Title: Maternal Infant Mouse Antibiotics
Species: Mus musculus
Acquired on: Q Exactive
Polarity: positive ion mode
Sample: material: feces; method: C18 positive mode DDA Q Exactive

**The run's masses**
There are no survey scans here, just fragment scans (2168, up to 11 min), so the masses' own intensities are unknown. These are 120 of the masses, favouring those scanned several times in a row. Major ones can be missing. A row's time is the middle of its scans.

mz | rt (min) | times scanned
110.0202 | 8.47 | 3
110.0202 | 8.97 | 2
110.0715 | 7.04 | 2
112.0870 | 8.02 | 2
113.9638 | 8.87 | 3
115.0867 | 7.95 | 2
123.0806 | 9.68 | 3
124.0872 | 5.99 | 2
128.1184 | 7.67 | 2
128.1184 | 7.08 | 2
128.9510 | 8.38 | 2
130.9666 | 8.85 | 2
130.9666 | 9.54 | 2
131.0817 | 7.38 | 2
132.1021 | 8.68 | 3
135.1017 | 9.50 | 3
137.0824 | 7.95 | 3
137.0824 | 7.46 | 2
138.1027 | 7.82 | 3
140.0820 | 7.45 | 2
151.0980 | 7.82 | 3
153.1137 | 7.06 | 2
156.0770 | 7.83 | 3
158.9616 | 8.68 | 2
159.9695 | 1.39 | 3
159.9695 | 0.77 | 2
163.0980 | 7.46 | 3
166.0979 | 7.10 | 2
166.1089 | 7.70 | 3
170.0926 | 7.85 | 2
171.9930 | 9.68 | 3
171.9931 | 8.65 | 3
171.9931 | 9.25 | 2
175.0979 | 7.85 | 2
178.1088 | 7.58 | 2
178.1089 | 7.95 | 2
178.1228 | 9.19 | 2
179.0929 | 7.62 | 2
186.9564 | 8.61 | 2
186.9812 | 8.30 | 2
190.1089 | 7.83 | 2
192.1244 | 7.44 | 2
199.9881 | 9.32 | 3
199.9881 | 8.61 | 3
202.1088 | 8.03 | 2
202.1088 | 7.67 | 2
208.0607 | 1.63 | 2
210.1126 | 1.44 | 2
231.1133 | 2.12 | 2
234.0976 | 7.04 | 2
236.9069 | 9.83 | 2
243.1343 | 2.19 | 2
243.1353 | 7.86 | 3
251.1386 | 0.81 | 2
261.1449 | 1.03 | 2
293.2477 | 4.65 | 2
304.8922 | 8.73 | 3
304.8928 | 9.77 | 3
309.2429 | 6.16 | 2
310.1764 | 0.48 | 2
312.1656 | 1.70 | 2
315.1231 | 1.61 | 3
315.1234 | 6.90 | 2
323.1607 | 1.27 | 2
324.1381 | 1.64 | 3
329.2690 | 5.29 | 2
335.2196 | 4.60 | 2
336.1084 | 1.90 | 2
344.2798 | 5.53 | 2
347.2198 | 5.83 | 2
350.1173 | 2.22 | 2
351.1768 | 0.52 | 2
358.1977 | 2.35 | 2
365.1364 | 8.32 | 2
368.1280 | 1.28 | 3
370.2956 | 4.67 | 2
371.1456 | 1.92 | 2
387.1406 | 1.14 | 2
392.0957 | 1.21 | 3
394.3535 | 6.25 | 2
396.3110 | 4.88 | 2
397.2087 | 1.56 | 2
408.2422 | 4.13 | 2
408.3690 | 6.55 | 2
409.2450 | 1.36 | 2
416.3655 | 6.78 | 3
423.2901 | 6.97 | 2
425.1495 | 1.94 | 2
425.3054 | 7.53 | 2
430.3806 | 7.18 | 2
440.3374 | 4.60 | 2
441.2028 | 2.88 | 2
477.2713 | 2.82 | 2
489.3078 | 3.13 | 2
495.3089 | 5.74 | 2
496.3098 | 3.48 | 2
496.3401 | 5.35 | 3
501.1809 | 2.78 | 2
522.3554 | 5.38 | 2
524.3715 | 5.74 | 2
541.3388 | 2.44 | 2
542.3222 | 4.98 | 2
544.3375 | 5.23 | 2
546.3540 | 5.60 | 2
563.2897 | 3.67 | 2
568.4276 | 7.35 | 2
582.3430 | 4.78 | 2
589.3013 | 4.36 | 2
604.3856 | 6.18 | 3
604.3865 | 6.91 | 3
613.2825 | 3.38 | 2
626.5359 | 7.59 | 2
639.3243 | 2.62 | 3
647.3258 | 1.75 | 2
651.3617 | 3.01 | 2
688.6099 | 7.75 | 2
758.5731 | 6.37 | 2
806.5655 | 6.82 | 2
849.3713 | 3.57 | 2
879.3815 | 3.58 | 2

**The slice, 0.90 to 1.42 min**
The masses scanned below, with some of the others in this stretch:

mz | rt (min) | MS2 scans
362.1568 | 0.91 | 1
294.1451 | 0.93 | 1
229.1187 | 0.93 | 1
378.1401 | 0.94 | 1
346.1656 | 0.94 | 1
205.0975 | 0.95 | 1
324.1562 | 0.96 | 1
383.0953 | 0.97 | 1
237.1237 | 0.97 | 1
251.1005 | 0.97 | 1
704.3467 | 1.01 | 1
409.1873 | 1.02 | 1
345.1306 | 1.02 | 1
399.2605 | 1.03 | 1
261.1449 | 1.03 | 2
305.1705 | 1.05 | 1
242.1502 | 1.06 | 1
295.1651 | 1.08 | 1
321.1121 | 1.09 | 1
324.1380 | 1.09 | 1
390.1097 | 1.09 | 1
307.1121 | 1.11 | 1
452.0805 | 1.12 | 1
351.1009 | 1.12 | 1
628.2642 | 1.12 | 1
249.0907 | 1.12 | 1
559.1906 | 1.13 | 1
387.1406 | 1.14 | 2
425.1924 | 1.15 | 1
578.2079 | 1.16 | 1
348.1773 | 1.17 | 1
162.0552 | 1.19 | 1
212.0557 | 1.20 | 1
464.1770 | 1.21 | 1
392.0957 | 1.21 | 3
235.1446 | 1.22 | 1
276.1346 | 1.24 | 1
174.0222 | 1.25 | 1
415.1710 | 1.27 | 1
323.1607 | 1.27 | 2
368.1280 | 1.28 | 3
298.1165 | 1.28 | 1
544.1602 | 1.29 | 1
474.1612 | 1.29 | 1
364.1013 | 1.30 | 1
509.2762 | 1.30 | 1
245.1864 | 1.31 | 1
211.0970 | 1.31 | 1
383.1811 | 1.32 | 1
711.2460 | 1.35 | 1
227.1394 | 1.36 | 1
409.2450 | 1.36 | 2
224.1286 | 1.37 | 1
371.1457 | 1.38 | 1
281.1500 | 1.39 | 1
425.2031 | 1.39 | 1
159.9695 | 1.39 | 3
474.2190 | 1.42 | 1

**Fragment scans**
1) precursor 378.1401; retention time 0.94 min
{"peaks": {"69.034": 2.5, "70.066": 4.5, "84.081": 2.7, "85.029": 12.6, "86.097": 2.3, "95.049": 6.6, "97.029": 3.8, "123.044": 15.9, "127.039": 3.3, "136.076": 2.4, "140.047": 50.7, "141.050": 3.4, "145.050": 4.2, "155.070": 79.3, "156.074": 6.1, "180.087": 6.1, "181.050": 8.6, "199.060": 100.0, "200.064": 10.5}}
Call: [M+NH4]+ of C15H20O10: Glucosyringic acid, COc1cc(C(=O)O)cc(OC)c1OC1OC(CO)C(O)C(O)C1O, or an isomer much like it. (p = 0.94).
Peaks: 85.029 C4H5O2+; 95.049 C6H7O+; 123.044 C7H7O2+; 140.047 C7H8O3+•; 145.050 C6H9O4+; 155.070 C8H11O3+; 180.087 C6H14NO5+ (loss of C9H10O5); 181.050 C9H9O4+ (loss of C6H15NO6); 199.060 C9H11O5+ (loss of C6H13NO5)
Candidates for C15H20O10 [M+NH4]+, with the chance of each: Glucosyringic acid, COc1cc(C(=O)O)cc(OC)c1OC1OC(CO)C(O)C(O)C1O 0.40; Benzoic acid + 1O, 2MeO, O-Hex, COc1cc(C(=O)OC2OC(CO)C(O)C(O)C2O)cc(OC)c1O 0.12; not listed 0.48

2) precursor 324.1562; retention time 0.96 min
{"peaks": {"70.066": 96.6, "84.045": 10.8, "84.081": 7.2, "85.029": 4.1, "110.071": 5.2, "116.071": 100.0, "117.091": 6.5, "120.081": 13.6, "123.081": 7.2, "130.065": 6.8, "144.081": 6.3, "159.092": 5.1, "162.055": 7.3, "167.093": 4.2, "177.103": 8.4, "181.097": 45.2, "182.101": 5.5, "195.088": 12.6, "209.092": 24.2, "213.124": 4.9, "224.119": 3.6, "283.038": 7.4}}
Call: Likely formula C15H21N3O5 ([M+H]+, ion C15H22N3O5+). (p = 0.93).
Peaks: 70.066 C4H8N+; 84.045 C4H6NO+; 84.081 C5H10N+; 85.029 C4H5O2+; 110.071 C5H8N3+; 116.071 C5H10NO2+; 117.091 C6H13O2+; 120.081 C8H10N+; 123.081 C8H11O+; 130.065 C9H8N+ (loss of C6H14N2O5); 144.081 C10H10N+ (loss of C5H12N2O5); 159.092 C10H11N2+ (loss of C5H11NO5); 162.055 C9H8NO2+ (loss of C6H14N2O3); 177.103 C10H13N2O+ (loss of C5H9NO4); 181.097 C9H13N2O2+ (loss of C6H9NO3); 209.092 C10H13N2O3+ (loss of C5H9NO2); 213.124 C10H17N2O3+ (loss of C5H5NO2)
Candidates, with the chance of each: O=C1CCC(C(=O)N2CCCC2C(=O)N2CCCC2C(=O)O)N1 as [M+H]+ (in silico) 0.23; Glu-Pro-Pro, NC(CCC(=O)O)C(=O)N1CCCC1C(=O)N1CCCC1C(=O)O as [M+H-H2O]+ 0.05; not listed 0.72

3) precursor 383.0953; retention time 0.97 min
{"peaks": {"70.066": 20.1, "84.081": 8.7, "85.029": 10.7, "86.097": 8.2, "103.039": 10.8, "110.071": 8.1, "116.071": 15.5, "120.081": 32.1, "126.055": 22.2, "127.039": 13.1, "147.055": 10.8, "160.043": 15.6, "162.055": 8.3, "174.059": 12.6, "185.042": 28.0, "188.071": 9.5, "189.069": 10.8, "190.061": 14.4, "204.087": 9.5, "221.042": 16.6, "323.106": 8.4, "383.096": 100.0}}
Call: Elutes with scan 1, and the two masses fit one molecule, C15H20O10, as [M+NH4]+ there and [M+Na]+ here. From this scan alone: Mass differences fit C6H10O5 to 221.042. Small ions: 127.039 C6H7O3+, 126.055 C6H8NO2+, 120.081 C8H10N+, 116.071 C5H10NO2+, 110.071 C5H8N3+, 103.039 C4H7O3+, 86.097 C5H12N+, 85.029 C4H5O2+, 84.081 C5H10N+, 70.066 C4H8N+.

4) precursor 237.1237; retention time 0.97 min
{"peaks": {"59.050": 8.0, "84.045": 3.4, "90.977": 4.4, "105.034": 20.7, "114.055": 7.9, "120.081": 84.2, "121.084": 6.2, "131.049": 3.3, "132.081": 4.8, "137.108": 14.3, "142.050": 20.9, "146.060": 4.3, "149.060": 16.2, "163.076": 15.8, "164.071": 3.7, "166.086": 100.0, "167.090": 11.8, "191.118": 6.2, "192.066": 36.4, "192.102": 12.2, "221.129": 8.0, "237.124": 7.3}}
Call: Tentative: Ala-phe (C12H16N2O3, [M+H]+), CC(N)C(=O)NC(Cc1ccccc1)C(=O)O, or a close isomer.
Peaks: 120.081 C8H10N+ (loss of C4H7NO3); 131.049 C9H7O+ (loss of C3H10N2O2); 149.060 C9H9O2+ (loss of C3H8N2O); 166.086 C9H12NO2+ (loss of C3H5NO); 191.118 C11H15N2O+ (loss of CH2O2); 237.124 C12H17N2O3+ precursor

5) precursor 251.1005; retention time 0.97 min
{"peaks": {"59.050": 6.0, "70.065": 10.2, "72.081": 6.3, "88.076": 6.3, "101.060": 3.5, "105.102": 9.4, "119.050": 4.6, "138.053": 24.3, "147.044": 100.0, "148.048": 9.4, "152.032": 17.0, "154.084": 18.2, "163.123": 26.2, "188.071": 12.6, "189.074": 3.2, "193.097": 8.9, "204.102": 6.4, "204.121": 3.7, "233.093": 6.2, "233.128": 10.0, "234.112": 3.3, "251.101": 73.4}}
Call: Likely formula C10H16N2O4 ([M+Na]+, ion C10H16N2NaO4+). (p = 0.84). Class: Carboxylic acids and derivatives. Another ion of the same compound would help confirm this.
Peaks: 59.050 C3H7O+ (loss of C7H9N2NaO3); 70.065 C4H8N+ (loss of C6H8NNaO4); 72.081 C4H10N+ (loss of C6H6NNaO4); 88.076 C4H10NO+ (loss of C6H6NNaO3); 105.102 C4H13N2O+ (loss of C6H3NaO3); 119.050 C8H7O+; 138.053 C5H9NNaO2+ (loss of C5H7NO2); 147.044 C9H7O2+; 152.032 C5H7NNaO3+ (loss of C5H9NO); 154.084 C6H13NNaO2+ (loss of C4H3NO2); 193.097 C10H13N2O2+; 251.101 C10H16N2NaO4+ precursor

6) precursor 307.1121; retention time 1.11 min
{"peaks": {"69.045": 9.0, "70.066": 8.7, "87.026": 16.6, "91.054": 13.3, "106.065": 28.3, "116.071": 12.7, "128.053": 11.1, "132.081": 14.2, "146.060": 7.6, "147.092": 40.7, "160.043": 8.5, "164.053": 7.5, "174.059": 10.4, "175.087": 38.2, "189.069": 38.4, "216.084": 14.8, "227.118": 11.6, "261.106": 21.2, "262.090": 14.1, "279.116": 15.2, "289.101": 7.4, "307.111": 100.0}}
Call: Likely formula C15H18N2O3S ([M+H]+, ion C15H19N2O3S+). (p = 0.75).
Peaks: 69.045 C3H5N2+; 70.066 C4H8N+; 87.026 C4H7S+; 91.054 C7H7+; 106.065 C7H8N+; 116.071 C5H10NO2+ (loss of C10H9NOS); 128.053 C6H10NS+ (loss of C9H9NO3); 132.081 C9H10N+ (loss of C6H9NO3S); 146.060 C9H8NO+ (loss of C6H11NO2S); 147.092 C9H11N2+ (loss of C6H8O3S); 160.043 C6H10NO2S+ (loss of C9H9NO); 164.053 C9H10NS+ (loss of C6H9NO3); 174.059 C7H12NO2S+ (loss of C8H7NO); 175.087 C10H11N2O+ (loss of C5H8O2S); 189.069 C7H13N2O2S+ (loss of C8H6O); 216.084 C13H14NS+ (loss of C2H5NO3); 227.118 C14H15N2O+ (loss of CH4O2S); 261.106 C14H17N2OS+ (loss of CH2O2); 262.090 C14H16NO2S+ (loss of CH3NO); 279.116 C14H19N2O2S+ (loss of CO); 289.101 C15H17N2O2S+ (loss of H2O); 307.111 C15H19N2O3S+ precursor

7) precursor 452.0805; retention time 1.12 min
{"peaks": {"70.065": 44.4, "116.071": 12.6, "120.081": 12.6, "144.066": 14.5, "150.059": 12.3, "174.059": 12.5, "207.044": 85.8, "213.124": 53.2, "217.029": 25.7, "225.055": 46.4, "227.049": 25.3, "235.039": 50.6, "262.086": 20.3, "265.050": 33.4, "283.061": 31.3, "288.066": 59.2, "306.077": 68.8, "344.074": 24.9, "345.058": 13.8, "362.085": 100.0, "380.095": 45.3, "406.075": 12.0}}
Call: Mass differences fit CH2O2 to 406.075. Formula candidates: C23H18NO7S+ 0.89. Top candidate: [M+H]+ of C23H17NO7S. Assuming C23H18NO7S+: peaks explained: 406.075 C22H16NO5S+, 380.095 C21H18NO4S+, 362.085 C21H16NO3S+, 345.058 C21H13O3S+, 344.074 C21H14NO2S+, 306.077 C18H12NO4+, 288.066 C18H10NO3+, 283.061 C16H11O5+, 265.050 C16H9O4+, 262.086 C17H12NO2+, 225.055 C14H9O3+, 120.081 C8H10N+, 70.065 C4H8N+.

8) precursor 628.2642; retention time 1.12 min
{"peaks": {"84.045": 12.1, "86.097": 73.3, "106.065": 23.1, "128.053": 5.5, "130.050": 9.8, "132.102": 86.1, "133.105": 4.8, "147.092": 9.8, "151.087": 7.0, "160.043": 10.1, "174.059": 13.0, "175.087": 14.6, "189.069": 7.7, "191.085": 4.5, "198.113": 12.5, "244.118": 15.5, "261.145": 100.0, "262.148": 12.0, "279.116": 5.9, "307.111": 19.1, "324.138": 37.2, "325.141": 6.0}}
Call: Small ions: 151.087 C8H11N2O+, 147.092 C9H11N2+, 132.102 C6H14NO2+, 130.050 C5H8NO3+, 106.065 C7H8N+, 86.097 C5H12N+, 84.045 C4H6NO+.

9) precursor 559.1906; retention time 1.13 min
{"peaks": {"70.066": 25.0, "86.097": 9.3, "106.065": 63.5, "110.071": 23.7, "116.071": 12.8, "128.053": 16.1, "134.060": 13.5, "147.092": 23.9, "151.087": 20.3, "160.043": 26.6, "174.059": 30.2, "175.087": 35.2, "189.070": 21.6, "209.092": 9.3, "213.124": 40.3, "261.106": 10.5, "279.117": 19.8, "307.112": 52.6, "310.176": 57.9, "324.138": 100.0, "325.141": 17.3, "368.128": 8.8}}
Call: Small ions: 151.087 C8H11N2O+, 147.092 C9H11N2+, 116.071 C5H10NO2+, 110.071 C5H8N3+, 106.065 C7H8N+, 86.097 C5H12N+, 70.066 C4H8N+. Formula candidates: C23H35N4O8S2+ 0.12.

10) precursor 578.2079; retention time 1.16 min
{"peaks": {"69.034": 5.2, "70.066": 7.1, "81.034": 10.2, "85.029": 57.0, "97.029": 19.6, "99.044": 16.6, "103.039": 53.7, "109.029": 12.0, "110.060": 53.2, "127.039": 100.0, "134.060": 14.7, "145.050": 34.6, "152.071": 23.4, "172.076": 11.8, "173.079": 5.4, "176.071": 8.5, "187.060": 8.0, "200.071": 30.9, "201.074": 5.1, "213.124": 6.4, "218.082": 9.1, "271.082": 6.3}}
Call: Likely formula C24H35NO15 ([M+H]+, ion C24H36NO15+). (p = 0.90).
Peaks: 69.034 C4H5O+; 70.066 C4H8N+; 81.034 C5H5O+; 85.029 C4H5O2+; 97.029 C5H5O2+; 99.044 C5H7O2+; 103.039 C4H7O3+; 109.029 C6H5O2+; 110.060 C6H8NO+; 127.039 C6H7O3+; 134.060 C8H8NO+; 145.050 C6H9O4+; 152.071 C8H10NO2+; 172.076 C11H10NO+; 176.071 C10H10NO2+; 187.060 C8H11O5+; 200.071 C12H10NO2+; 218.082 C12H12NO3+; 271.082 C12H15O7+

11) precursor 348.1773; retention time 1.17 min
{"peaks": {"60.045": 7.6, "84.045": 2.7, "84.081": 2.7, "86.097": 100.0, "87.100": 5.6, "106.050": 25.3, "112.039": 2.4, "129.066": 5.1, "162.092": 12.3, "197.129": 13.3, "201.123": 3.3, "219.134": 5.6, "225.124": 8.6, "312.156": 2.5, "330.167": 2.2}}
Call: Likely formula C14H25N3O7 ([M+H]+, ion C14H26N3O7+). (p = 0.94).
Peaks: 60.045 C2H6NO+; 86.097 C5H12N+; 106.050 C3H8NO3+; 129.066 C5H9N2O2+; 162.092 C10H12NO+; 197.129 C10H17N2O2+ (loss of C4H9NO5); 219.134 C9H19N2O4+ (loss of C5H7NO3); 225.124 C11H17N2O3+ (loss of C3H9NO4)
Candidates for C14H25N3O7 [M+H]+, with the chance of each: Glu-Leu-Ser, CC(C)CC(NC(=O)C(N)CCC(=O)O)C(=O)NC(CO)C(=O)O 0.04; Leu-Glu-Ser, CC(C)CC(N)C(=O)NC(CCC(=O)O)C(=O)NC(CO)C(=O)O 0.04; Ile-Glu-Ser, CCC(C)C(N)C(=O)NC(CCC(=O)O)C(=O)NC(CO)C(=O)O 0.04; not listed 0.88

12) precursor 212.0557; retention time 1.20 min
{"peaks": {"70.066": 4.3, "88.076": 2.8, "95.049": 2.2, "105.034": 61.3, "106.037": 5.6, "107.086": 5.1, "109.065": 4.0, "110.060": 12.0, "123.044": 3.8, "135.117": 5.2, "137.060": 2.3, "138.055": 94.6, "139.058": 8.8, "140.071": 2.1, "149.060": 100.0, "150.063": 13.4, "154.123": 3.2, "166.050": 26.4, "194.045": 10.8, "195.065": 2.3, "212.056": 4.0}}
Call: Ion formula C9H10NO5+; adduct and structure open. (p = 1.00).
Peaks: 105.034 C7H5O+ (loss of C2H5NO4); 110.060 C6H8NO+ (loss of C3H2O4); 138.055 C7H8NO2+ (loss of C2H2O3); 166.050 C8H8NO3+ (loss of CH2O2); 194.045 C9H8NO4+ (loss of H2O); 212.056 C9H10NO5+ precursor

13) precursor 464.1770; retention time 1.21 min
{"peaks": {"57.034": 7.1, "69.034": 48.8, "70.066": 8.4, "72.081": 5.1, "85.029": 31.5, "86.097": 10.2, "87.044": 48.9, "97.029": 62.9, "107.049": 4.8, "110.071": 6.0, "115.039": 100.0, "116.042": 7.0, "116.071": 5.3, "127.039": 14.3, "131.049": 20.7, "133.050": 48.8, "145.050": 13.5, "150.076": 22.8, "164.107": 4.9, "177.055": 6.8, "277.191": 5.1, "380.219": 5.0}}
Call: Ion formula C19H30NO12+; adduct and structure open. (p = 1.00).
Peaks: 57.034 C3H5O+; 69.034 C4H5O+; 85.029 C4H5O2+; 87.044 C4H7O2+; 97.029 C5H5O2+; 107.049 C7H7O+; 115.039 C5H7O3+; 127.039 C6H7O3+; 131.049 C9H7O+; 133.050 C5H9O4+; 145.050 C6H9O4+; 150.076 C5H12NO4+; 164.107 C10H14NO+; 177.055 C10H9O3+

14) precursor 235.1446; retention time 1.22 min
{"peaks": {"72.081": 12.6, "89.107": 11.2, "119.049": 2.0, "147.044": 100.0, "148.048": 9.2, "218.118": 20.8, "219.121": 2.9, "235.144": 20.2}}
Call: Tentative: Coumaroyl putrescin (C13H18N2O2, [M+H]+), NCCCCNC(=O)C=Cc1ccc(O)cc1, or a close isomer.
Peaks: 89.107 C4H13N2+ (loss of C9H6O2); 119.049 C8H7O+ (loss of C5H12N2O); 147.044 C9H7O2+ (loss of C4H12N2); 218.118 C13H16NO2+ (loss of NH3); 235.144 C13H19N2O2+ precursor

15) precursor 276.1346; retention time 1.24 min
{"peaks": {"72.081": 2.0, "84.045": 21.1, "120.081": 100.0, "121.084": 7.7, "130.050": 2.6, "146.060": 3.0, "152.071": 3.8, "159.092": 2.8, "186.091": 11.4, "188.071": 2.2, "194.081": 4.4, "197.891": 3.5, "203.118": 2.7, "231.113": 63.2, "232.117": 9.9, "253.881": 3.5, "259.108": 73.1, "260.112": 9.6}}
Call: Ion formula C14H18N3O3+; adduct and structure open. (p = 1.00).
Peaks: 84.045 C4H6NO+ (loss of C10H12N2O2); 120.081 C8H10N+ (loss of C6H8N2O3); 186.091 C12H12NO+ (loss of C2H6N2O2); 194.081 C10H12NO3+ (loss of C4H6N2); 231.113 C13H15N2O2+ (loss of CH3NO); 259.108 C14H15N2O3+ (loss of NH3)

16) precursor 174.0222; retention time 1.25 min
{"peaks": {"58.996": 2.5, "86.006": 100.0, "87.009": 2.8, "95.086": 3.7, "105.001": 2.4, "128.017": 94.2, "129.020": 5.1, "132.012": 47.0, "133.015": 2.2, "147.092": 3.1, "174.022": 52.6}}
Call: Likely formula C6H7NO3S ([M+H]+, ion C6H8NO3S+). (p = 0.77).
Peaks: 86.006 C3H4NS+ (loss of C3H4O3); 128.017 C5H6NOS+ (loss of CH2O2); 132.012 C4H6NO2S+ (loss of C2H2O); 174.022 C6H8NO3S+ precursor
Candidates for C6H7NO3S [M+H]+, with the chance of each: CC(=O)C1=NC(C(=O)O)CS1 (in silico) 0.21; 7-oxo-4-thia-1-azabicyclo[3.2.0]heptane-2-carboxylic acid, O=C(O)C1CSC2CC(=O)N21 0.07; not listed 0.72

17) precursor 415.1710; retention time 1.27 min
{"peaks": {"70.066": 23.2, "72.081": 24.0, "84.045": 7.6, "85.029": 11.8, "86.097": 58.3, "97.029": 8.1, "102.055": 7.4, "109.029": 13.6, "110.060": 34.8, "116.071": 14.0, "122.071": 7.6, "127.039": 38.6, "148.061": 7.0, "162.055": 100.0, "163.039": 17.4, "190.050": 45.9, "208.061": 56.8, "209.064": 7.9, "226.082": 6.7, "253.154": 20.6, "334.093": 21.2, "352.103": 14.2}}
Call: Small ions: 148.061 C5H10NO4+, 127.039 C6H7O3+, 122.071 C6H8N3+, 116.071 C5H10NO2+, 110.060 C6H8NO+, 109.029 C6H5O2+, 102.055 C4H8NO2+, 97.029 C5H5O2+, 86.097 C5H12N+, 85.029 C4H5O2+, 84.045 C4H6NO+, 72.081 C4H10N+, 70.066 C4H8N+. Formula candidates: C18H27N2O9+ 0.33.

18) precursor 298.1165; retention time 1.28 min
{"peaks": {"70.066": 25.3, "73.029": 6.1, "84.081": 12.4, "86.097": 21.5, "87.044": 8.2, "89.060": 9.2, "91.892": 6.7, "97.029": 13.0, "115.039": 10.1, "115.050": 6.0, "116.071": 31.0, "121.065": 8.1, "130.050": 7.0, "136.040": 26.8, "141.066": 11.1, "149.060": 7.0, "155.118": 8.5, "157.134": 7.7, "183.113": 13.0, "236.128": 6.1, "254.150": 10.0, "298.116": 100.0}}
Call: Ion formula C14H17N3NaO3+; adduct and structure open. (p = 0.97). Class: Carboxylic acids and derivatives. Another ion of the same compound would help confirm this.
Peaks: 70.066 C4H8N+; 73.029 C3H5O2+; 84.081 C5H10N+; 86.097 C5H12N+; 87.044 C4H7O2+; 97.029 C5H5O2+; 115.039 C5H7O3+ (loss of C9H10N3Na); 115.050 C4H7N2O2+ (loss of C10H10NNaO); 116.071 C5H10NO2+ (loss of C9H7N2NaO); 121.065 C8H9O+ (loss of C6H8N3NaO2); 130.050 C5H8NO3+ (loss of C9H9N2Na); 136.040 C7H6NO2+ (loss of C7H11N2NaO); 141.066 C6H9N2O2+ (loss of C8H8NNaO); 149.060 C9H9O2+ (loss of C5H8N3NaO); 155.118 C8H15N2O+ (loss of C6H2NNaO2); 183.113 C9H15N2O2+ (loss of C5H2NNaO); 298.116 C14H17N3NaO3+ precursor

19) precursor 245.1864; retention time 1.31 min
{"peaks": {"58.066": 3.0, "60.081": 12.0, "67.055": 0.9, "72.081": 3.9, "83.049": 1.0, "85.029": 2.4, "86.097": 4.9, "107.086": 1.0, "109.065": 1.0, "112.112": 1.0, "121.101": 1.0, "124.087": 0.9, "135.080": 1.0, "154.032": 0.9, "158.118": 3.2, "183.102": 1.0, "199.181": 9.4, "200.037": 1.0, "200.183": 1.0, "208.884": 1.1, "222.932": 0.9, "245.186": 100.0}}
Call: Ion formula C12H25N2O3+; adduct and structure open. (p = 1.00). Class: Carboxylic acids and derivatives.
Peaks: 58.066 C3H8N+ (loss of C9H17NO3); 60.081 C3H10N+ (loss of C9H15NO3); 67.055 C5H7+ (loss of C7H18N2O3); 72.081 C4H10N+ (loss of C8H15NO3); 83.049 C5H7O+ (loss of C7H18N2O2); 85.029 C4H5O2+ (loss of C8H20N2O); 86.097 C5H12N+ (loss of C7H13NO3); 107.086 C8H11+; 109.065 C7H9O+; 112.112 C7H14N+ (loss of C5H11NO3); 121.101 C9H13+; 135.080 C9H11O+; 158.118 C8H16NO2+ (loss of C4H9NO); 199.181 C11H23N2O+ (loss of CH2O2); 245.186 C12H25N2O3+ precursor
Candidates for C12H25N2O3 [M]+, with the chance of each: CC(C)CC(NC(=O)C(C)[N+](C)(C)C)C(=O)O (in silico) 0.13; CCC(C)C(NC(=O)C(C)[N+](C)(C)C)C(=O)O (in silico) 0.03; not listed 0.84

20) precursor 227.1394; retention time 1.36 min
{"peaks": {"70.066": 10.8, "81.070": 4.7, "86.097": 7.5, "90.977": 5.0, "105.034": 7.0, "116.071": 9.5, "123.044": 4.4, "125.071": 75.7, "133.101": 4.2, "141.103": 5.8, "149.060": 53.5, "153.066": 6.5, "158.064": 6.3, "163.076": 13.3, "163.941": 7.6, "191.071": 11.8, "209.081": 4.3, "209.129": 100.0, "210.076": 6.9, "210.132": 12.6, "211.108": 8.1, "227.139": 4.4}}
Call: Likely formula C11H18N2O3 ([M+H]+, ion C11H19N2O3+). (p = 0.93).
Peaks: 70.066 C4H8N+ (loss of C7H11NO3); 81.070 C6H9+ (loss of C5H10N2O3); 86.097 C5H12N+ (loss of C6H7NO3); 105.034 C7H5O+; 116.071 C5H10NO2+ (loss of C6H9NO); 123.044 C7H7O2+ (loss of C4H12N2O); 125.071 C6H9N2O+ (loss of C5H10O2); 133.101 C10H13+ (loss of CH6N2O3); 141.103 C7H13N2O+ (loss of C4H6O2); 149.060 C9H9O2+; 153.066 C7H9N2O2+ (loss of C4H10O); 163.076 C10H11O2+; 209.129 C11H17N2O2+ (loss of H2O); 211.108 C10H15N2O3+ (loss of CH4); 227.139 C11H19N2O3+ precursor
Candidates for C11H18N2O3 [M+H]+, with the chance of each: Cyclo-(L-Pro-4-OH-Leu), CC(C)(O)CC1NC(=O)C2CCCN2C1=O 0.08; cyclo(2-Hydroxy-Pro-Leu), CC(C)CC1NC(=O)C2(O)CCCN2C1=O 0.07; not listed 0.85

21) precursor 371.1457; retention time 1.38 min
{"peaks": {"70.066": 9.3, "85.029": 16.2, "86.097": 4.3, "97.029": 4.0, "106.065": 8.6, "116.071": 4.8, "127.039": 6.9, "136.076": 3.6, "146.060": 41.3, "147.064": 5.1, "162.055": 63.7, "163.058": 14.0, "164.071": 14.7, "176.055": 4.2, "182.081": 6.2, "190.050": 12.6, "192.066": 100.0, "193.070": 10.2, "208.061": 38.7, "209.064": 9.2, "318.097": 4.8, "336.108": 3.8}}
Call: Likely formula C16H19NO8 ([M+NH4]+, ion C16H23N2O8+). (p = 0.99).
Peaks: 70.066 C4H8N+; 85.029 C4H5O2+; 86.097 C5H12N+; 106.065 C7H8N+; 116.071 C5H10NO2+; 127.039 C6H7O3+; 146.060 C9H8NO+; 162.055 C9H8NO2+; 164.071 C9H10NO2+; 182.081 C9H12NO3+ (loss of C7H11NO5); 190.050 C10H8NO3+ (loss of C6H15NO5); 192.066 C10H10NO3+ (loss of C6H13NO5); 208.061 C10H10NO4+ (loss of C6H13NO4); 318.097 C16H16NO6+ (loss of 2 H2O + NH3)

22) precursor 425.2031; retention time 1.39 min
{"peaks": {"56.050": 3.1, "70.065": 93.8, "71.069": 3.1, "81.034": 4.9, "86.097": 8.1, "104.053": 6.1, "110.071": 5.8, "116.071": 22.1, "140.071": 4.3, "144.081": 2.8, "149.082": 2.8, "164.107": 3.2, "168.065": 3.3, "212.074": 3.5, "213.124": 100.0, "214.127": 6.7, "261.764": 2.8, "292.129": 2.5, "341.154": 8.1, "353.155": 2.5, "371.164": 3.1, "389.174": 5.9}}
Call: Small ions: 116.071 C5H10NO2+, 110.071 C5H8N3+, 86.097 C5H12N+, 70.065 C4H8N+.

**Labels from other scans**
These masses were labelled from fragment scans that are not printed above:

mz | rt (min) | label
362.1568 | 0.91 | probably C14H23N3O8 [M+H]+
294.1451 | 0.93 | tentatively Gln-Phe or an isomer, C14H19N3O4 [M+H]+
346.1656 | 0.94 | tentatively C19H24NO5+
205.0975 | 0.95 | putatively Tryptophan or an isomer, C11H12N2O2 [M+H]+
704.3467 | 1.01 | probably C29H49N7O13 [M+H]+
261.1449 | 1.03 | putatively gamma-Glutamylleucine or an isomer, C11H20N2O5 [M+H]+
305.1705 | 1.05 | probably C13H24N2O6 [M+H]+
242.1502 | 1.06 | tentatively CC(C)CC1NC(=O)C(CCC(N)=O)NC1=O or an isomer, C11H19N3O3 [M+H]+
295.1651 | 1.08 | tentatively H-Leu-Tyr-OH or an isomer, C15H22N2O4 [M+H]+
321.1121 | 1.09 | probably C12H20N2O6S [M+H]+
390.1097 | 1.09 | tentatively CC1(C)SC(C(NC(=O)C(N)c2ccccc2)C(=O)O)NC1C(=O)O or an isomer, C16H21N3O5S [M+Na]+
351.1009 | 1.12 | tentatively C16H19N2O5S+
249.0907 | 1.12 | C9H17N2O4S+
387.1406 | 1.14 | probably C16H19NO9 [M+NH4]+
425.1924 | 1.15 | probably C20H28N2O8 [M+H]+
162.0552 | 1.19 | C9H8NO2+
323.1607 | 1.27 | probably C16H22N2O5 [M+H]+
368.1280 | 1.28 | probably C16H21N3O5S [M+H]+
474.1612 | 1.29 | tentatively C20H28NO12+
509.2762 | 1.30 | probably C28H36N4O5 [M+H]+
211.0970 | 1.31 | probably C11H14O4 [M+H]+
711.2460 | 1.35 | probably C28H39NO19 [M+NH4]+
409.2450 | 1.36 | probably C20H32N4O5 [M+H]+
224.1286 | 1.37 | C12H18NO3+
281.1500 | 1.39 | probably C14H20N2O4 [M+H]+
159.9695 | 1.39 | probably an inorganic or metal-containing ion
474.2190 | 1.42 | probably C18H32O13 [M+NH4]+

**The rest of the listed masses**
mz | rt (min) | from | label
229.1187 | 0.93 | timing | probably [M+H]+ of the molecule that gives 251.1005 (C10H16N2O4)
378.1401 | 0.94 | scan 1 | Glucosyringic acid or an isomer, C15H20O10 [M+NH4]+
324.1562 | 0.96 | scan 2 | probably C15H21N3O5 [M+H]+
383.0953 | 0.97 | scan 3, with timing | probably [M+Na]+ of the molecule that gives 378.1401 (Glucosyringic acid or an isomer)
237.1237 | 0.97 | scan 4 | tentatively Ala-phe or an isomer, C12H16N2O3 [M+H]+
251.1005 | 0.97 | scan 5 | probably C10H16N2O4 [M+Na]+
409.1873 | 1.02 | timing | probably [2M+H]+ of the molecule that gives 205.0975 (putatively Tryptophan or an isomer)
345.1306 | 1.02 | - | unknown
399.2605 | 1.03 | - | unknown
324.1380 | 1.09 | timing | probably [M+NH4]+ of the molecule that gives 307.1121 (C15H18N2O3S)
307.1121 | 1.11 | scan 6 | probably C15H18N2O3S [M+H]+
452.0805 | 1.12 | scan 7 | unknown
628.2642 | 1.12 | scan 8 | unknown
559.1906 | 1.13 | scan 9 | unknown
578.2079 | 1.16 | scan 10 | probably C24H35NO15 [M+H]+
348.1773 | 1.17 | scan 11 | probably C14H25N3O7 [M+H]+
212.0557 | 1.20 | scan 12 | C9H10NO5+
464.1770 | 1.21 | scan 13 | C19H30NO12+
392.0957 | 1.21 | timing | probably [M+Na]+ of the molecule that gives 387.1406 (C16H19NO9)
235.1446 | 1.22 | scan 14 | tentatively Coumaroyl putrescin or an isomer, C13H18N2O2 [M+H]+
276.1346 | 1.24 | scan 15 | C14H18N3O3+
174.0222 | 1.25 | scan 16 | probably C6H7NO3S [M+H]+
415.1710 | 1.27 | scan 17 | unknown
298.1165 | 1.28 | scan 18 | probably C14H17N3NaO3+
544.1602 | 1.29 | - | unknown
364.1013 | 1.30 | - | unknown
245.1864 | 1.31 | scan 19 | C12H25N2O3+
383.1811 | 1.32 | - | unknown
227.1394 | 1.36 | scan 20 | probably C11H18N2O3 [M+H]+
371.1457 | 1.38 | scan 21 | probably C16H19NO8 [M+NH4]+
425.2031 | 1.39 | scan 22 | unknown

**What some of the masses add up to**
- At 0.94 min, 2 masses probably come from one molecule, Glucosyringic acid or an isomer (C15H20O10): 378.1401 [M+NH4]+ and 383.0953 [M+Na]+.
- At 0.95 min, 2 masses probably come from one molecule, putatively Tryptophan or an isomer (C11H12N2O2): 205.0975 [M+H]+ and 409.1873 [2M+H]+.
- At 0.97 min, 2 masses probably come from one molecule, C10H16N2O4: 251.1005 [M+Na]+ and 229.1187 [M+H]+.
- At 1.11 min, 2 masses probably come from one molecule, C15H18N2O3S: 307.1121 [M+H]+ and 324.1380 [M+NH4]+.
- At 1.14 min, 2 masses probably come from one molecule, C16H19NO9: 387.1406 [M+NH4]+ and 392.0957 [M+Na]+.